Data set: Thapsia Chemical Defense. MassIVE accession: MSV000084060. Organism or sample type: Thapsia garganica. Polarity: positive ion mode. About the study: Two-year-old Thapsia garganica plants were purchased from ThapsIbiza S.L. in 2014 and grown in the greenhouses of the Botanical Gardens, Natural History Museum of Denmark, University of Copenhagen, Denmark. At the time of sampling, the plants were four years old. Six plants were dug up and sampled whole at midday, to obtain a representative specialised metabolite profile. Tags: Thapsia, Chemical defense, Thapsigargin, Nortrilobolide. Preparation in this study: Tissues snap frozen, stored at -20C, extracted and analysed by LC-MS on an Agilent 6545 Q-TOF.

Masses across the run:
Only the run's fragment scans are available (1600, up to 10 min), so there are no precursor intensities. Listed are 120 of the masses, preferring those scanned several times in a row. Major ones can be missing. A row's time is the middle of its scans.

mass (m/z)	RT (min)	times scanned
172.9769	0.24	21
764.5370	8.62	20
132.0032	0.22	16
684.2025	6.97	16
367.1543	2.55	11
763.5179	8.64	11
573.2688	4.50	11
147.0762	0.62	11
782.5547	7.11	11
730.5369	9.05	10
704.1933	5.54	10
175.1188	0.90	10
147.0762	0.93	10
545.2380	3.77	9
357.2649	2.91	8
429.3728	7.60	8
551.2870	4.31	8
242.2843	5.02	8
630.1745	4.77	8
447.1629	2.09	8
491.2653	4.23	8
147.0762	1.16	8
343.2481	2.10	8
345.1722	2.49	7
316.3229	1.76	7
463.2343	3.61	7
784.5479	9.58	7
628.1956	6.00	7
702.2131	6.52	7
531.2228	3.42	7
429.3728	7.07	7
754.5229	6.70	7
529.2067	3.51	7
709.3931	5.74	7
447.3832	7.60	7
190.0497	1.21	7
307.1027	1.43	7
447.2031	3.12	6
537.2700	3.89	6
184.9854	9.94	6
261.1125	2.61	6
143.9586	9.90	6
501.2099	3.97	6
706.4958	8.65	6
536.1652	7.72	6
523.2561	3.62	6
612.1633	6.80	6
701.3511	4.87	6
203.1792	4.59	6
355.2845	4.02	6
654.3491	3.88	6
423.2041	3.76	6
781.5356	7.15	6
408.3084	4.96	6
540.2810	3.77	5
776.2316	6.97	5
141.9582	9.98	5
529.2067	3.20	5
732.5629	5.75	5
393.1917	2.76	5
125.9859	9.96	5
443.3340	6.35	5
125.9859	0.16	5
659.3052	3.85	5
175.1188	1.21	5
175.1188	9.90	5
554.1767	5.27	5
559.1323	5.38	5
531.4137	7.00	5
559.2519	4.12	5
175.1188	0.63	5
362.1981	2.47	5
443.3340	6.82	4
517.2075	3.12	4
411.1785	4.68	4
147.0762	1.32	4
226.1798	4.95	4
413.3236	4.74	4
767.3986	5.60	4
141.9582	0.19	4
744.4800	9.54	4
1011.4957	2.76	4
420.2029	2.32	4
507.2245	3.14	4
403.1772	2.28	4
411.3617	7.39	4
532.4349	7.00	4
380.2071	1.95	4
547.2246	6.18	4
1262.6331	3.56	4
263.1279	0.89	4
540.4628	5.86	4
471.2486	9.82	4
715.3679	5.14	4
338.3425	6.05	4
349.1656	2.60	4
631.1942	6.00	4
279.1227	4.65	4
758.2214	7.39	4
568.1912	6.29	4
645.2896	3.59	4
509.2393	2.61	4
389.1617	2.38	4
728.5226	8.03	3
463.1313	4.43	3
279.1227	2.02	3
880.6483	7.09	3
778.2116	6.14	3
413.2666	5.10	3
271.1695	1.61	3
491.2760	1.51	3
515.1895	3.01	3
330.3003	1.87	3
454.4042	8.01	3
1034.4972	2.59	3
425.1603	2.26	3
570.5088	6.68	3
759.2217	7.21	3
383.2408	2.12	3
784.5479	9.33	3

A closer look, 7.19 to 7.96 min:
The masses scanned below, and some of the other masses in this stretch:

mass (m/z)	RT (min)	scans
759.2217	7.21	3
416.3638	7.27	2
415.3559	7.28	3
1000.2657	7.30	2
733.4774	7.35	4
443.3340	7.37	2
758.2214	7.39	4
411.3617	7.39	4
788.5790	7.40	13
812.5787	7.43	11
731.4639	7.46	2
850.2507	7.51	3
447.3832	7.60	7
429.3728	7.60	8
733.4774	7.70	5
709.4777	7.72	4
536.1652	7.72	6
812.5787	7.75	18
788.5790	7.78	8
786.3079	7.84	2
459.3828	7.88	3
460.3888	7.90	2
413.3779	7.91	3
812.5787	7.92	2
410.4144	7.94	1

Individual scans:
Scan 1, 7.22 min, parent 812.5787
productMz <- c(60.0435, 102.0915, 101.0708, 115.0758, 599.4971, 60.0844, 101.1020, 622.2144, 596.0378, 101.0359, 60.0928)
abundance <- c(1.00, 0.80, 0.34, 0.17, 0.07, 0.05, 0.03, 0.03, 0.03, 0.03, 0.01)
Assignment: Low-mass fragments fit 115.0758 C6H11O2+, 102.0915 C5H12NO+, 101.0708 C4H9N2O+, 60.0435 C2H6NO+.

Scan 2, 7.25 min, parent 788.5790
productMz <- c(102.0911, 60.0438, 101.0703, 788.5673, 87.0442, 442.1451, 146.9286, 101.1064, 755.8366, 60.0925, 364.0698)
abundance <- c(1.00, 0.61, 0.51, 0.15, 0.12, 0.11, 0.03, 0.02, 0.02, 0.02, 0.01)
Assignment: Low-mass fragments fit 101.0703 C4H9N2O+, 87.0442 C4H7O2+, 60.0438 C2H6NO+.

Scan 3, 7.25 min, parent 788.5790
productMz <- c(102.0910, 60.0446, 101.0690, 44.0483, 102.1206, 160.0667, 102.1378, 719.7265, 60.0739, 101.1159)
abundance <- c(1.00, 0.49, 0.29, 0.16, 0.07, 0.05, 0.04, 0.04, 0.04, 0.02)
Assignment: Low-mass fragments fit 60.0446 C2H6NO+, 44.0483 C2H6N+.

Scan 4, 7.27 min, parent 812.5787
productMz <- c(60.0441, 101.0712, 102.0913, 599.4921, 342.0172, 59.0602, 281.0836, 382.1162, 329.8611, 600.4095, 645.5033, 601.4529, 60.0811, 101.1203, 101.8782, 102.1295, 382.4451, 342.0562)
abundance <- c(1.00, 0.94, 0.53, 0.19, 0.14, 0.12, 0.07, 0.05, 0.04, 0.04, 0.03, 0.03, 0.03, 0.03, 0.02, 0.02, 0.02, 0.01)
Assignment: Low-mass fragments fit 102.0913 C5H12NO+, 101.0712 C4H9N2O+, 60.0441 C2H6NO+, 59.0602 C2H7N2+.

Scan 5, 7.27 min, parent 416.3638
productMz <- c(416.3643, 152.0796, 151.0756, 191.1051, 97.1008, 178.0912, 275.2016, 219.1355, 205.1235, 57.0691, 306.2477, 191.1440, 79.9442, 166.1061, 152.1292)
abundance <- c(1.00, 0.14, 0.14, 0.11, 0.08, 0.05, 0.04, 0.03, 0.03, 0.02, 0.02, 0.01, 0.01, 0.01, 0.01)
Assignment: Low-mass fragments fit 151.0756 C9H11O2+, 97.1008 C7H13+, 57.0691 C4H9+.

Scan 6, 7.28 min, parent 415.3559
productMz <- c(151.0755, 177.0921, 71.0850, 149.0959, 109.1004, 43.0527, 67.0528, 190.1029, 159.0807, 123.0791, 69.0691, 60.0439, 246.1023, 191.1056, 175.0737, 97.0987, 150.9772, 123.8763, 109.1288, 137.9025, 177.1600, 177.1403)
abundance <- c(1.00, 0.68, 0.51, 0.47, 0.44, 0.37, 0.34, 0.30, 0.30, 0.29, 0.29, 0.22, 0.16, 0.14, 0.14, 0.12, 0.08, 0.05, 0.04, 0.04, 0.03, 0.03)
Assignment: Tentative composition C28H47O2+. Class: Prenol lipids.
Candidates for C28H46O2 [M+H]+, with the chance of each: CC(C)=CCCC(C)CCCC(C)CCCC1(C)CCc2cc(O)c(C)c(C)c2O1: 0.06; CC(C)=CCCC(C)CCCC(C)CCCC1(C)CCc2c(C)c(O)cc(C)c2O1: 0.04; CC(=CCCC1(C)CCc2cc(O)c(C)c(C)c2O1)CCCC(C)CCCC(C)C: 0.04; CC(=CCCC1(C)CCc2c(C)c(O)cc(C)c2O1)CCCC(C)CCCC(C)C: 0.04; something else: 0.82

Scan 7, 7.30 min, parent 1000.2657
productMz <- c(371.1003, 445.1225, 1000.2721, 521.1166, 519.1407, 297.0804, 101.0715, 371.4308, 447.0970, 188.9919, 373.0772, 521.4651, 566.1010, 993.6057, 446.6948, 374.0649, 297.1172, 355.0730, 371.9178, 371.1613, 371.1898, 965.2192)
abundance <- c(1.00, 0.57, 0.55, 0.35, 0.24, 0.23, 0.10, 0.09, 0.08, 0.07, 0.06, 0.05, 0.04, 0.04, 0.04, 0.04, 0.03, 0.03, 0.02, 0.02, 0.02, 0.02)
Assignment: Reads as siloxane background ion. This scan alone may not settle the call.

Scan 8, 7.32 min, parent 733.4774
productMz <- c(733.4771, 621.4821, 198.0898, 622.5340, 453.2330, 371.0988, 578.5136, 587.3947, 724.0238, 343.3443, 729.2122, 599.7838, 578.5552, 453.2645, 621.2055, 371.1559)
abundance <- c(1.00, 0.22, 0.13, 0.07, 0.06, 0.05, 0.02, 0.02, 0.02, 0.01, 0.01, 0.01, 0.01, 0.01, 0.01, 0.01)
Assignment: Tentative composition C42H70O8P+. This scan alone may not settle the call.

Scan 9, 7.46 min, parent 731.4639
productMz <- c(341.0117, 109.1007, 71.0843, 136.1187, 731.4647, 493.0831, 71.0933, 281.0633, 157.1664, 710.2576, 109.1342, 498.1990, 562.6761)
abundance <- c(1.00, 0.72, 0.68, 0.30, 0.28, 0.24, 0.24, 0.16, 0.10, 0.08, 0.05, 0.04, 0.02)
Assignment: Low-mass fragments fit 109.1007 C8H13+, 71.0843 C5H11+.

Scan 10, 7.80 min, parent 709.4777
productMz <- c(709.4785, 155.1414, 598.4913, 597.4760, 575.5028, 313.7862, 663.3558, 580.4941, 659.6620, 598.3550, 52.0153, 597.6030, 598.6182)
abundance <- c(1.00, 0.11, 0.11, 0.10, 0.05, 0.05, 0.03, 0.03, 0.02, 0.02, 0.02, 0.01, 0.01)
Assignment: Tentative composition C38H71NaO8P+.

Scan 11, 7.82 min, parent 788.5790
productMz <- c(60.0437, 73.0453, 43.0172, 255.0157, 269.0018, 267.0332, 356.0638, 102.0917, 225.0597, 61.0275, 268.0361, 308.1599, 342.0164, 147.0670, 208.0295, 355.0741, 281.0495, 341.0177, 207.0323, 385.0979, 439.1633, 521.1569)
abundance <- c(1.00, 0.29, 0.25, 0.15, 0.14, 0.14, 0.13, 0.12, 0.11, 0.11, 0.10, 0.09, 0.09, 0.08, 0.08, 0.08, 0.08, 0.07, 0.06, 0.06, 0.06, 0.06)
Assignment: Low-mass fragments fit 102.0917 C5H12NO+, 61.0275 C2H5O2+, 60.0437 C2H6NO+, 43.0172 C2H3O+.

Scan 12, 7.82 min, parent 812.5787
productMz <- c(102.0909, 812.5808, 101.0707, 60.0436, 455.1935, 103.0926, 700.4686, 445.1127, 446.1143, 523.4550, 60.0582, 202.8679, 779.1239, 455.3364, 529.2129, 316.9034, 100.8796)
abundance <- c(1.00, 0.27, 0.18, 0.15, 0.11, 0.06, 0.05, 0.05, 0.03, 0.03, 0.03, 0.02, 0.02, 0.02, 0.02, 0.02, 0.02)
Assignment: Low-mass fragments fit 101.0707 C4H9N2O+, 60.0436 C2H6NO+.

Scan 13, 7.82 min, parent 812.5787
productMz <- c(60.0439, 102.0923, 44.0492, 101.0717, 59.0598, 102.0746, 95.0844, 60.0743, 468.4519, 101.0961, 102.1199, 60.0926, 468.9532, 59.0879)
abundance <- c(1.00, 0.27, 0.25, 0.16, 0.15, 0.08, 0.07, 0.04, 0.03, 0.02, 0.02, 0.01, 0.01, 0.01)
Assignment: Low-mass fragments fit 95.0844 C7H11+, 60.0439 C2H6NO+, 59.0598 C2H7N2+, 44.0492 C2H6N+.

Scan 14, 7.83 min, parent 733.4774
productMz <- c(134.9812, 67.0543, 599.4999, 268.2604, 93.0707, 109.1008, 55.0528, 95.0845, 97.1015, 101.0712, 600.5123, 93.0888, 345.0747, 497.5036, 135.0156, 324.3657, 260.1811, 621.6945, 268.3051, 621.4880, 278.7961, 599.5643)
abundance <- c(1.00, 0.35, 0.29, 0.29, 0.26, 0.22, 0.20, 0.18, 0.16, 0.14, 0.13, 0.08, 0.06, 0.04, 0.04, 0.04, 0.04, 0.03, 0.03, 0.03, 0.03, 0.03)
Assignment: C40H71NaO8P+; most likely C40H71O8P as [M+Na]+. No structure assigned. This scan alone may not settle the call.
Candidates for C40H71O8P [M+Na]+, with the chance of each: CCC=CCC=CCC=CCC=CCCC(=O)OC(COC(=O)CCCCCCCCCCCCCCCCCCC)COP(=O)(O)OC: 0.13; something else: 0.87

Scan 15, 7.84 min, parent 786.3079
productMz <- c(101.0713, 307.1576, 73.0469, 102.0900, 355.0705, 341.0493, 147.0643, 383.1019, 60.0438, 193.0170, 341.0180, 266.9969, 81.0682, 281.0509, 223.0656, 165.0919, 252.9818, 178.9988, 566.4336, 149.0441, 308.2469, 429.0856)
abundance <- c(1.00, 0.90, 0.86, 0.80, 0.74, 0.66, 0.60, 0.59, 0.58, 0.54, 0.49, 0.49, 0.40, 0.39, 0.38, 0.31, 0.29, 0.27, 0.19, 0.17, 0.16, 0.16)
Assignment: Low-mass fragments fit 101.0713 C4H9N2O+, 60.0438 C2H6NO+.

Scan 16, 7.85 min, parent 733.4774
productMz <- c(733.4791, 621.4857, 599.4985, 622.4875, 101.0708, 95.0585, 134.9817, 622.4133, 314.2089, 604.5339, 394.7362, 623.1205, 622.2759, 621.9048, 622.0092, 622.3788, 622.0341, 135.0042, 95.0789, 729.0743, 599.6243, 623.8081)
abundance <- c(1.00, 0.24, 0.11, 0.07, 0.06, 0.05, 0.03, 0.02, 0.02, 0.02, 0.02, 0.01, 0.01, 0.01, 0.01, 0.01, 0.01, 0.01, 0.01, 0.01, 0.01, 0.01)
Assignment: Tentative composition C42H70O8P+.
Candidates for C42H69O8P [M+H]+, with the chance of each: CCC=CCC=CCC=CCC=CCCCCCCC(=O)OC(COC(=O)CCCCCCCC=CCC=CCC=CCC)COP(=O)(O)OC: 0.17; CCC=CCC=CCC=CCC=CCCCCCCCCC(=O)OC(COC(=O)CCCCCC=CCC=CCC=CCC)COP(=O)(O)OC: 0.11; CCC=CCC=CCC=CCC=CCCCCC(=O)OC(COC(=O)CCCCCCCCCC=CCC=CCC=CCC)COP(=O)(O)OC: 0.06; CCC=CCC=CCC=CCC=CCC=CCCCCCC(=O)OC(COC(=O)CCCCCCCC=CCC=CCCC)COP(=O)(O)OC: 0.05; CCC=CCC=CCC=CCC=CCC=CCCCC(=O)OC(COC(=O)CCCCCCCC=CCC=CCCCCC)COP(=O)(O)OC: 0.04; something else: 0.57

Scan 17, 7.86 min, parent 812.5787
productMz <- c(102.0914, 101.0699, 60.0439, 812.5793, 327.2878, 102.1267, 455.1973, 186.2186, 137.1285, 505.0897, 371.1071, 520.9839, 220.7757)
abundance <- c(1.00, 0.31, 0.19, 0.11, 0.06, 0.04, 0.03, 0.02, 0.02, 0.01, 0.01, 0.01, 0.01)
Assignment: Low-mass fragments fit 102.0914 C5H12NO+, 101.0699 C4H9N2O+, 60.0439 C2H6NO+.

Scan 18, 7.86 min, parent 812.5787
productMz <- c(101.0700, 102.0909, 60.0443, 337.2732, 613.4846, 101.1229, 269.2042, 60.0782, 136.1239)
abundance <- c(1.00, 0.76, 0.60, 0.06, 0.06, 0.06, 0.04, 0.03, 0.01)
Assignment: Low-mass fragments fit 101.0700 C4H9N2O+, 60.0443 C2H6NO+.

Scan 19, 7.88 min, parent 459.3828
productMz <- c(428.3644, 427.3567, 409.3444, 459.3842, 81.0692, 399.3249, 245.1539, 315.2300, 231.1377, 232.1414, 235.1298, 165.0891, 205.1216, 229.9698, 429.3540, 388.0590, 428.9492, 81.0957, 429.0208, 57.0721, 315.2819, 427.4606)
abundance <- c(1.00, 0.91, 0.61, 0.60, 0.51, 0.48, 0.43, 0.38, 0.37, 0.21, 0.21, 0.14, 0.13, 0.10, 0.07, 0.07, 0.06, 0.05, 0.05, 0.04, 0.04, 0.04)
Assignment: Neutral losses: CH4O to 427.3567. Peaks explained: 427.3567 C29H47O2+, 409.3444 C29H45O+, 81.0692 C6H9+. Tentative composition C30H51O3+.

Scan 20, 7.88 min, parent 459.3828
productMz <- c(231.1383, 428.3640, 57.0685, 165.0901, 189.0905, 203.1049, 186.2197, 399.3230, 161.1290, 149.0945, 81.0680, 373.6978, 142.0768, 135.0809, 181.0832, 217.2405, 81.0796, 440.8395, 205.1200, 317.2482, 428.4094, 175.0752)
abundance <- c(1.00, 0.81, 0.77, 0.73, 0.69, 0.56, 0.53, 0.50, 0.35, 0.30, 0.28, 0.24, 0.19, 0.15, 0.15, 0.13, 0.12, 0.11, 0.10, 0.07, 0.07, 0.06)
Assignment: Tentative composition C30H51O3+.

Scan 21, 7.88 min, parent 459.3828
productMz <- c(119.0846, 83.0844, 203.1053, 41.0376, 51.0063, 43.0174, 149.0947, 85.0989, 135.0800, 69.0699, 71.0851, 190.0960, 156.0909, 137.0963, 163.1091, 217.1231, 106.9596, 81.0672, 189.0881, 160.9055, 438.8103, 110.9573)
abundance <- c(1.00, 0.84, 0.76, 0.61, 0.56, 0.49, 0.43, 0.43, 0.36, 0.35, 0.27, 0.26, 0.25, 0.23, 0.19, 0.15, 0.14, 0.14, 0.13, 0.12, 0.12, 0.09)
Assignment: Assigned ions: 203.1053 C13H15O2+, 119.0846 C9H11+, 83.0844 C6H11+. Tentative composition C30H51O3+.
Candidates for C30H50O3 [M+H]+, with the chance of each: CC(=O)OC1CCC2(C)C(CCC3C4CCC(C(C)CCC(C)C(C)C)C4(C)CC(=O)C32)C1: 0.14; CC(=O)OC1CCC2(C)C(CCC3C4CCC(C(C)CCC(C)C(C)C)C4(C)CC4OC432)C1: 0.06; CC(=O)OC1CCC2(C)C(CCC3C2CC(=O)C2(C)C(C(C)CCC(C)C(C)C)CCC32)C1: 0.04; something else: 0.76

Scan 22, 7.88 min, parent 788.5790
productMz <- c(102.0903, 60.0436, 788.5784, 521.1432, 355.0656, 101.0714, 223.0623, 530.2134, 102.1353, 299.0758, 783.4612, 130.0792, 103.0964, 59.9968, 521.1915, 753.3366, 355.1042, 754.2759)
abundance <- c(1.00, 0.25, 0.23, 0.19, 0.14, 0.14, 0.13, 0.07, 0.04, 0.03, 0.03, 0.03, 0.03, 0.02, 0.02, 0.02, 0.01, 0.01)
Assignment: Low-mass fragments fit 101.0714 C4H9N2O+, 60.0436 C2H6NO+.

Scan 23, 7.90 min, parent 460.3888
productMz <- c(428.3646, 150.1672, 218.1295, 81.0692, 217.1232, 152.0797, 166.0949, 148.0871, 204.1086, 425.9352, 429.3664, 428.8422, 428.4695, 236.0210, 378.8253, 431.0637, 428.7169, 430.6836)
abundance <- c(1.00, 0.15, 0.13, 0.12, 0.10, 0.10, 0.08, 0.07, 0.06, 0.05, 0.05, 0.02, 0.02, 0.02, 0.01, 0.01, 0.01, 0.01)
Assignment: Tentative composition C30H51O3+. What was isolated is the M+1 isotope of that ion.

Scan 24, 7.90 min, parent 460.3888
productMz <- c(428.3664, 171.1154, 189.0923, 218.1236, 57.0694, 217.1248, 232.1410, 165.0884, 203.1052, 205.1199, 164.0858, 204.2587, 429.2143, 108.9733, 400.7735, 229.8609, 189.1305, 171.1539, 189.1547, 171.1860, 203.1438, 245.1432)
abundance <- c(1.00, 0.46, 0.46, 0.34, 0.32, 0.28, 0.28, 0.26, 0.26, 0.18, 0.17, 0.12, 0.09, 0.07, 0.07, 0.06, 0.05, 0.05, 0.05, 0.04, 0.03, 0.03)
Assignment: Tentative composition C30H51O3+. What was isolated is the M+1 isotope of that ion.

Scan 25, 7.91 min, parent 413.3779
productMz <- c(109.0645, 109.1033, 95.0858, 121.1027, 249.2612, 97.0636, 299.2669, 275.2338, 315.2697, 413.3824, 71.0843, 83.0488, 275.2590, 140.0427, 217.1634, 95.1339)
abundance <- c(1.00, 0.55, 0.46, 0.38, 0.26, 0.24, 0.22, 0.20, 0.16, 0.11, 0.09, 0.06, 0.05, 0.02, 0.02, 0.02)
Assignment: C29H49O+; most likely C29H48O as [M+H]+. No structure assigned.

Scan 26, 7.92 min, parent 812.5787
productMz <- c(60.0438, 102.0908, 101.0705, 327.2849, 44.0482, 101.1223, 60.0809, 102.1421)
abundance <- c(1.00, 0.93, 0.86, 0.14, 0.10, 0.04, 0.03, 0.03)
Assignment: Low-mass fragments fit 101.0705 C4H9N2O+, 60.0438 C2H6NO+.

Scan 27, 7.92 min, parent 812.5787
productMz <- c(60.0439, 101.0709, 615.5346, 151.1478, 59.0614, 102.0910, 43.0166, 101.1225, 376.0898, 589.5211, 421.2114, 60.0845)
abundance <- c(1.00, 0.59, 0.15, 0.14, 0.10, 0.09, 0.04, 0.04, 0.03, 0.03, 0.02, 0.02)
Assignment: Low-mass fragments fit 151.1478 C11H19+, 101.0709 C4H9N2O+, 60.0439 C2H6NO+.

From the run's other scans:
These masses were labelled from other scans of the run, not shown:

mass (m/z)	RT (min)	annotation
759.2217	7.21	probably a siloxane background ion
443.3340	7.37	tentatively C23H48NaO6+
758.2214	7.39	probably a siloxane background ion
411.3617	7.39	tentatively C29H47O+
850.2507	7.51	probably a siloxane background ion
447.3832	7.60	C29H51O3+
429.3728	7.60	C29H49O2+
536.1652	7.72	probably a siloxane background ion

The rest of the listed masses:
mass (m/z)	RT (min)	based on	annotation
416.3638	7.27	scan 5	unknown
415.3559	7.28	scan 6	tentatively C28H47O2+
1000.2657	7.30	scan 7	probably a siloxane background ion
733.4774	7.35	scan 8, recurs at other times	tentatively C42H70O8P+ (perhaps background, or a peak's tail)
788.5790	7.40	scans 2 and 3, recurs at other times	unknown (perhaps background, or a peak's tail)
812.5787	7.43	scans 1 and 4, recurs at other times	unknown (perhaps background, or a peak's tail)
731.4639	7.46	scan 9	unknown
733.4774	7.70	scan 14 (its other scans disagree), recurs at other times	probably C40H71O8P [M+Na]+ (perhaps background, or a peak's tail)
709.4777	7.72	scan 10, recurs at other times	tentatively C38H71NaO8P+ (perhaps background, or a peak's tail)
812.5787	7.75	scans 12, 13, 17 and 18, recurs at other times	unknown (perhaps background, or a peak's tail)
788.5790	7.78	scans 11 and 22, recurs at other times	unknown (perhaps background, or a peak's tail)
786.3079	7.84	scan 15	unknown
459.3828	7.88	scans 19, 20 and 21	tentatively C30H51O3+
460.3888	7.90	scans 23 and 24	perhaps an isotope peak of C30H51O3+
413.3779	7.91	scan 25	probably C29H48O [M+H]+
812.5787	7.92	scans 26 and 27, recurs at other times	unknown (perhaps background, or a peak's tail)
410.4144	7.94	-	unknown